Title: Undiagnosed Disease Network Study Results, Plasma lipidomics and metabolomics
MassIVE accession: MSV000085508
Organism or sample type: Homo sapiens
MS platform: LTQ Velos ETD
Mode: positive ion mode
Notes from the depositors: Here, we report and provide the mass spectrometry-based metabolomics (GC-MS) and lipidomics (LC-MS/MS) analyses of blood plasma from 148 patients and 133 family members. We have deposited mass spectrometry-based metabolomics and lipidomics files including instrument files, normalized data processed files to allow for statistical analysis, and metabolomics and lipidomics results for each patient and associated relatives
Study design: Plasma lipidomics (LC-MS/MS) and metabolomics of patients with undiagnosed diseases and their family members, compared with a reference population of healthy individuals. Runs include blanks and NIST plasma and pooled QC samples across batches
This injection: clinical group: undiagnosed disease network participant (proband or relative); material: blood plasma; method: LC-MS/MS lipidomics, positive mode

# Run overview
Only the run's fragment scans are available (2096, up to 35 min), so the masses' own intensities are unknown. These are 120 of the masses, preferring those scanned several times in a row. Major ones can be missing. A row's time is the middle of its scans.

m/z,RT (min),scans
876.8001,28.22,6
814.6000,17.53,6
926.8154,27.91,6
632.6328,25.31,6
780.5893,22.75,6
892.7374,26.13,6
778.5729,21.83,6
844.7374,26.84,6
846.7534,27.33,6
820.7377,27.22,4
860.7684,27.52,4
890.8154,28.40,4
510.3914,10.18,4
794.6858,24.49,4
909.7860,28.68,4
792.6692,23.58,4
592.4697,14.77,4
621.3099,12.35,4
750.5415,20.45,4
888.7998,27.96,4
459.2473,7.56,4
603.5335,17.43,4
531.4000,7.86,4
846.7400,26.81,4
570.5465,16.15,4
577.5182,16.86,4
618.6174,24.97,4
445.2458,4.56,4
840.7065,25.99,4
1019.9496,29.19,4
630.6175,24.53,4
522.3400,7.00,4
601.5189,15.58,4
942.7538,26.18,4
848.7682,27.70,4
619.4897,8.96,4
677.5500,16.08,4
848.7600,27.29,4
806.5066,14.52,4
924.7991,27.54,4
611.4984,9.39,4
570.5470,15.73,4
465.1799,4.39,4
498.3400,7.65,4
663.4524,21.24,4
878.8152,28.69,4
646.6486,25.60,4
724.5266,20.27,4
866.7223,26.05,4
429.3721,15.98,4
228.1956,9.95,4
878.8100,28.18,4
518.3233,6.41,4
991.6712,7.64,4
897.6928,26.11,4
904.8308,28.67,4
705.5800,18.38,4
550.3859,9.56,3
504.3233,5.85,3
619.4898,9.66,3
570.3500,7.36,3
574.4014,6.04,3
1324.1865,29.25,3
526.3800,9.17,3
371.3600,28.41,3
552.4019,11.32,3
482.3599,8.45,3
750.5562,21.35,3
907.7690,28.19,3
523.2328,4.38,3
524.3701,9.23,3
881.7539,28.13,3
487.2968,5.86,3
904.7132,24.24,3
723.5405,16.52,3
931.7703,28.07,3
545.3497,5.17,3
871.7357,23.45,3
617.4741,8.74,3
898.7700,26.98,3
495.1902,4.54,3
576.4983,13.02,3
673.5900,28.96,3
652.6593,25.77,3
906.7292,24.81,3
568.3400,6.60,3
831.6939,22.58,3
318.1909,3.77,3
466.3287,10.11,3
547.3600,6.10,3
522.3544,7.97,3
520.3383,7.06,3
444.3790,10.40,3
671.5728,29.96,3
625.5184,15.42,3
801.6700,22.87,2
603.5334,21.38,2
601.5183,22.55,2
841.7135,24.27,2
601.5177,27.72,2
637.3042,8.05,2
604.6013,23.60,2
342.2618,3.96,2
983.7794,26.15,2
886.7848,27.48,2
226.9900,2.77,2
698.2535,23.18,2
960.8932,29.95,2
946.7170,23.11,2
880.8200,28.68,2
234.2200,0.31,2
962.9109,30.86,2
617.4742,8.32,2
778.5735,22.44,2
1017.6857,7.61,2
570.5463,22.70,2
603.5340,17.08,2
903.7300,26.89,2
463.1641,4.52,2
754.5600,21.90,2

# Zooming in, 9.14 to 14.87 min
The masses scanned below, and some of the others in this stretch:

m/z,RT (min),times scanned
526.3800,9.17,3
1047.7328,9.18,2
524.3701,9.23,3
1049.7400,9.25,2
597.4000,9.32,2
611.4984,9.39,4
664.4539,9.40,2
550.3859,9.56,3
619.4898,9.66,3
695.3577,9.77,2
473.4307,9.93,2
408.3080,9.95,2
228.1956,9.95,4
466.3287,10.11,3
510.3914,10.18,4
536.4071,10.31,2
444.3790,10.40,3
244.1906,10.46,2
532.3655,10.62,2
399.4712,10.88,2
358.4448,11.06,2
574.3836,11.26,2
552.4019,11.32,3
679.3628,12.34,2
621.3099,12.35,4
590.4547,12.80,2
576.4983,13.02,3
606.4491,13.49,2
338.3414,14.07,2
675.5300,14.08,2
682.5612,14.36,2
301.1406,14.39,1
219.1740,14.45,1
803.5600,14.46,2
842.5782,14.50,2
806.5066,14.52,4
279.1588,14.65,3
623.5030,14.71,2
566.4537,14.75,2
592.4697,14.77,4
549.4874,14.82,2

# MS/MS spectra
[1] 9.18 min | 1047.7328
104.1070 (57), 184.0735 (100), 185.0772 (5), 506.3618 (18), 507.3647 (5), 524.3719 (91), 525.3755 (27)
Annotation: The ion is C52H109N2O14P2+. (p = 0.99). Likely class: Glycerophospholipids.
Assigned peaks: 184.0735: C5H15NO4P+; 104.1070: C5H14NO+

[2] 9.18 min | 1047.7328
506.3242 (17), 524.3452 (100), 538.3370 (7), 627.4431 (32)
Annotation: The ion is C52H109N2O14P2+. A better scan would help confirm this. Much of the strong signal is not assigned to this ion.

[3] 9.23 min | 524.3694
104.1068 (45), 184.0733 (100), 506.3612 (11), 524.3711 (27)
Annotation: lysophosphatidylcholine; LPC 18:0; C26H54NO7P; [M+H]+. Branching and the place of the chain on the backbone are not determined.
Assigned peaks: 524.3711: C26H55NO7P+ precursor; 506.3612: C26H53NO6P+ loss of H2O; 184.0733: C5H15NO4P+; 104.1068: C5H14NO+

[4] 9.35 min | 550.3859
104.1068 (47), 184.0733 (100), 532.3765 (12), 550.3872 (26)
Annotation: Level 3: LPC 20:1 | C28H56NO7P | [M+H]+.
Assigned peaks: 550.3872: C28H57NO7P+ precursor; 532.3765: C28H55NO6P+ loss of H2O; 184.0733: C5H15NO4P+; 104.1068: C5H14NO+

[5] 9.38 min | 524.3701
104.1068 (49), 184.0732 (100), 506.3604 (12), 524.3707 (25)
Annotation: Lipid: LPC 18:0 (C26H54NO7P, [M+H]+).
Assigned peaks: 524.3707: C26H55NO7P+ precursor; 506.3604: C26H53NO6P+ loss of H2O; 184.0732: C5H15NO4P+; 104.1068: C5H14NO+

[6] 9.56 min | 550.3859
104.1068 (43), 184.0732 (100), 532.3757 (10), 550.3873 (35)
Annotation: lysophosphatidylcholine; LPC 20:1; C28H56NO7P; [M+H]+. Double-bond position and branching are not determined.
Assigned peaks: 550.3873: C28H57NO7P+ precursor; 532.3757: C28H55NO6P+ loss of H2O; 184.0732: C5H15NO4P+; 104.1068: C5H14NO+

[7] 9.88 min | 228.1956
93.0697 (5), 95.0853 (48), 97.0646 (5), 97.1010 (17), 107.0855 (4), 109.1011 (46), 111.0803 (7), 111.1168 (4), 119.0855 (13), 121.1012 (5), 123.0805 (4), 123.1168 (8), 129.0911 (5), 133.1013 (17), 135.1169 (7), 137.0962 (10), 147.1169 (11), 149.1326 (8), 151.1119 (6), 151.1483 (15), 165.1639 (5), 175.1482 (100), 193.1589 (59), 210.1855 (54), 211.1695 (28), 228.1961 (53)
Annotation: The ion is C13H26NO2+. (p = 1.00). Likely class: Fatty Acyls.
Assigned peaks: 228.1961: C13H26NO2+ precursor; 211.1695: C13H23O2+ loss of NH3; 210.1855: C13H24NO+ loss of H2O; 193.1589: C13H21O+ loss of H2O + NH3; 175.1482: C13H19+ loss of 2 H2O + NH3; 165.1639: C12H21+ loss of CH5NO2; 151.1483: C11H19+ loss of C2H7NO2; 151.1119: C10H15O+; 149.1326: C11H17+; 147.1169: C11H15+; 135.1169: C10H15+; 133.1013: C10H13+; 129.0911: C7H13O2+ loss of C6H13N; 123.1168: C9H15+; 123.0805: C8H11O+; 121.1012: C9H13+; 119.0855: C9H11+; 111.1168: C8H15+; 111.0803: C7H11O+; 109.1011: C8H13+; 107.0855: C8H11+; 97.1010: C7H13+; 97.0646: C6H9O+; 95.0853: C7H11+; 93.0697: C7H9+

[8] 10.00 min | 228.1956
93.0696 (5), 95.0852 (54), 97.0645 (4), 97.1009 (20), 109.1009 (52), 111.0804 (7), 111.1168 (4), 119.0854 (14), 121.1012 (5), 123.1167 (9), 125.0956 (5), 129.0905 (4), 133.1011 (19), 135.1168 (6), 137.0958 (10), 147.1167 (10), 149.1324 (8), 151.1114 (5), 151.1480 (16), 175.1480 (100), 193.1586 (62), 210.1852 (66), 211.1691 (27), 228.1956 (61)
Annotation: The ion is C13H26NO2+. (p = 1.00). Likely class: Fatty Acyls.
Assigned peaks: 228.1956: C13H26NO2+ precursor; 211.1691: C13H23O2+ loss of NH3; 210.1852: C13H24NO+ loss of H2O; 193.1586: C13H21O+ loss of H2O + NH3; 175.1480: C13H19+ loss of 2 H2O + NH3; 151.1480: C11H19+ loss of C2H7NO2; 151.1114: C10H15O+; 149.1324: C11H17+; 147.1167: C11H15+; 135.1168: C10H15+; 133.1011: C10H13+; 129.0905: C7H13O2+ loss of C6H13N; 125.0956: C8H13O+; 123.1167: C9H15+; 121.1012: C9H13+; 119.0854: C9H11+; 111.1168: C8H15+; 111.0804: C7H11O+; 109.1009: C8H13+; 97.1009: C7H13+; 97.0645: C6H9O+; 95.0852: C7H11+; 93.0696: C7H9+

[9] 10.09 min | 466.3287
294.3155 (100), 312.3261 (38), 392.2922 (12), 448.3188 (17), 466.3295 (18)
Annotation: Likely formula C23H48NO6P ([M+H]+, ion C23H49NO6P+). (p = 0.98). Likely class: Glycerophospholipids.
Assigned peaks: 466.3295: C23H49NO6P+ precursor; 448.3188: C23H47NO5P+ loss of H2O; 392.2922: C20H43NO4P+ loss of C3H6O2; 312.3261: C20H42NO+; 294.3155: C20H40N+

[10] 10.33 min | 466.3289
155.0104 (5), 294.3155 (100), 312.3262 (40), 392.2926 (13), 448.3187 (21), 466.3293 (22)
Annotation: Likely formula C23H48NO6P ([M+H]+, ion C23H49NO6P+). (p = 0.98). Likely class: Glycerophospholipids.
Assigned peaks: 466.3293: C23H49NO6P+ precursor; 448.3187: C23H47NO5P+ loss of H2O; 392.2926: C20H43NO4P+ loss of C3H6O2; 312.3262: C20H42NO+; 294.3155: C20H40N+; 155.0104: C3H8O5P+

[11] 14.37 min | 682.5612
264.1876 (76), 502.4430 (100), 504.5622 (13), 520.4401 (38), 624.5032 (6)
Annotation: The ion is C40H76NO7+. A better scan would help confirm this.

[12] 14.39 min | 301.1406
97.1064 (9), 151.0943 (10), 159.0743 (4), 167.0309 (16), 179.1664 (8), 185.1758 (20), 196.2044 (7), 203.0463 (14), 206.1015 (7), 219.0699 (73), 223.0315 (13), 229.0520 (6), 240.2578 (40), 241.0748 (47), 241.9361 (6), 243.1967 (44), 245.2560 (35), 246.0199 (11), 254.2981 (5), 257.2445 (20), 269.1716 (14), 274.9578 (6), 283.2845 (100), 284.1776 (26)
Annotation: Ion formula probably C16H22NaO4+. A better scan would help confirm this. Much of the strong signal is not assigned to this ion.

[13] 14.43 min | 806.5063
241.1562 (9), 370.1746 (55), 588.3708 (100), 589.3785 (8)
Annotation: Ion formula probably C48H69N3NaO6+. A better scan would help confirm this.

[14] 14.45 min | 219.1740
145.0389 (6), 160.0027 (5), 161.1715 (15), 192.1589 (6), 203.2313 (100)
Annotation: Ion formula probably C15H23O+. A better scan would help confirm this. Much of the strong signal is not assigned to this ion.

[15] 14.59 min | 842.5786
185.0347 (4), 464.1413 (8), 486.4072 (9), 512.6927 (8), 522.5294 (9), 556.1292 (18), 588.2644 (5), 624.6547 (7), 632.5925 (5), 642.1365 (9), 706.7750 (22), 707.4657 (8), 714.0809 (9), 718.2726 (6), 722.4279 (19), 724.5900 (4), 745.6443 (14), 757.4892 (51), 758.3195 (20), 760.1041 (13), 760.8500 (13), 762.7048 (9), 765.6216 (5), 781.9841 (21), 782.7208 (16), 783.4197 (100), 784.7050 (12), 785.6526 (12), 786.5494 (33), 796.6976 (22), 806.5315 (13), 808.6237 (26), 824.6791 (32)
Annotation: Ion formula probably C50H76N5O6+. Another ion of the same compound would help confirm this.

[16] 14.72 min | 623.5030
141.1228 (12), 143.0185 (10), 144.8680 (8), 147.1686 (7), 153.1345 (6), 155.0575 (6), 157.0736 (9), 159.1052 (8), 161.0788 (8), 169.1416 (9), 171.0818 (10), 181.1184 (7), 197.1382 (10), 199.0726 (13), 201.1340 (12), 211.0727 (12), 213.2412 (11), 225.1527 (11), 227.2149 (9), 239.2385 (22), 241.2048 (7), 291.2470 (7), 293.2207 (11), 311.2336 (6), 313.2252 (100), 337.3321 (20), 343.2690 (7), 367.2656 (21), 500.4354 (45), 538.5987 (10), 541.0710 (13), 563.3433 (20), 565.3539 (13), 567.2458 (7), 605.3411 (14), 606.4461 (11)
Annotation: The ion is C41H67O4+. A better scan would help confirm this. Much of the strong signal is not assigned to this ion.

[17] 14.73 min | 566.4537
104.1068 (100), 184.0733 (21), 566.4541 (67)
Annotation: The ion is C30H65NO6P+. (p = 1.00). Likely class: Glycerophospholipids.
Assigned peaks: 566.4541: C30H65NO6P+ precursor; 184.0733: C5H15NO4P+; 104.1068: C5H14NO+

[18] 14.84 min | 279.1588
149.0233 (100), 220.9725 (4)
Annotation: Likely formula C16H22O4 ([M+H]+, ion C16H23O4+). (p = 0.89). Likely class: Benzene and substituted derivatives. A better scan would help confirm this.
Assigned peaks: 149.0233: C8H5O3+
Ranked candidates for C16H22O4 [M+H]+: Dibutyl phthalate, CCCCOC(=O)c1ccccc1C(=O)OCCCC, p=29%; Octyl hydrogen phthalate, CCCCCCCCOC(=O)c1ccccc1C(=O)O, p=5%; Diisobutyl phthalate, CC(C)COC(=O)c1ccccc1C(=O)OCC(C)C, p=5%; something else, p=61%

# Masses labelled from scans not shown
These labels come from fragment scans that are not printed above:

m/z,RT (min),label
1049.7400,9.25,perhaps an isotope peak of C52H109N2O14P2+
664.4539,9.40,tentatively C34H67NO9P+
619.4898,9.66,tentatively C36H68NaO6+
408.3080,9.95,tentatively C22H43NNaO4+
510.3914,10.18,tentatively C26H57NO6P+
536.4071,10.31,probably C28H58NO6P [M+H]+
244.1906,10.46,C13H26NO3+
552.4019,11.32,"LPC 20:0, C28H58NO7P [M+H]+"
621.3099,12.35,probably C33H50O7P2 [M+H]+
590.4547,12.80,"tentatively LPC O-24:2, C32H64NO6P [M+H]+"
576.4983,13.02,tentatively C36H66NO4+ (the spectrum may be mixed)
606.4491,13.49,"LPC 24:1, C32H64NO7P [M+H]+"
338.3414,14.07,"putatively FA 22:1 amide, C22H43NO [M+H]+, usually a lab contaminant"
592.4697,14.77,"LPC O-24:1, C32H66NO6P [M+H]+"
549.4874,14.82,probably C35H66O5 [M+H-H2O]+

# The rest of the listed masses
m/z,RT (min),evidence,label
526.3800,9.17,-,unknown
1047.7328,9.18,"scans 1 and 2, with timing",probably [2M+H]+ of the molecule that gives 524.3701 (LPC 18:0)
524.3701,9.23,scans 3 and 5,"LPC 18:0, C26H54NO7P [M+H]+"
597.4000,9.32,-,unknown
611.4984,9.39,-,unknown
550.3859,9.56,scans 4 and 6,"LPC 20:1, C28H56NO7P [M+H]+"
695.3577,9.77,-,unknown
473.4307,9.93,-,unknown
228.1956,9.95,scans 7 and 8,C13H26NO2+
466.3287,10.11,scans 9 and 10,probably C23H48NO6P [M+H]+
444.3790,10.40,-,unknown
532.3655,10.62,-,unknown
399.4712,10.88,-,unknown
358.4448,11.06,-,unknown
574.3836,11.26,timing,probably [M+Na]+ of the molecule that gives 552.4019 (LPC 20:0)
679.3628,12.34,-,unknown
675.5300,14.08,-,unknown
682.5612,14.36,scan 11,probably C40H76NO7+
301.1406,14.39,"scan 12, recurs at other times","tentatively C16H22NaO4+ (the spectrum may be mixed) (perhaps background, or a peak's tail)"
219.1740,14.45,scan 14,tentatively C15H23O+ (the spectrum may be mixed)
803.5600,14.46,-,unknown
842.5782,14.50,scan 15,tentatively C50H76N5O6+
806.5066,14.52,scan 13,tentatively C48H69N3NaO6+
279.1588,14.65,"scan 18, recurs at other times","probably C16H22O4 [M+H]+ (perhaps background, or a peak's tail)"
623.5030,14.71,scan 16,probably C41H67O4+ (the spectrum may be mixed)
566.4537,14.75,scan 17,C30H65NO6P+

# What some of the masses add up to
- At 9.23 min, 2 masses probably come from one molecule, LPC 18:0 (C26H54NO7P): 524.3701 [M+H]+ and 1047.7328 [2M+H]+.
- At 11.32 min, 2 masses probably come from one molecule, LPC 20:0 (C28H58NO7P): 552.4019 [M+H]+ and 574.3836 [M+Na]+.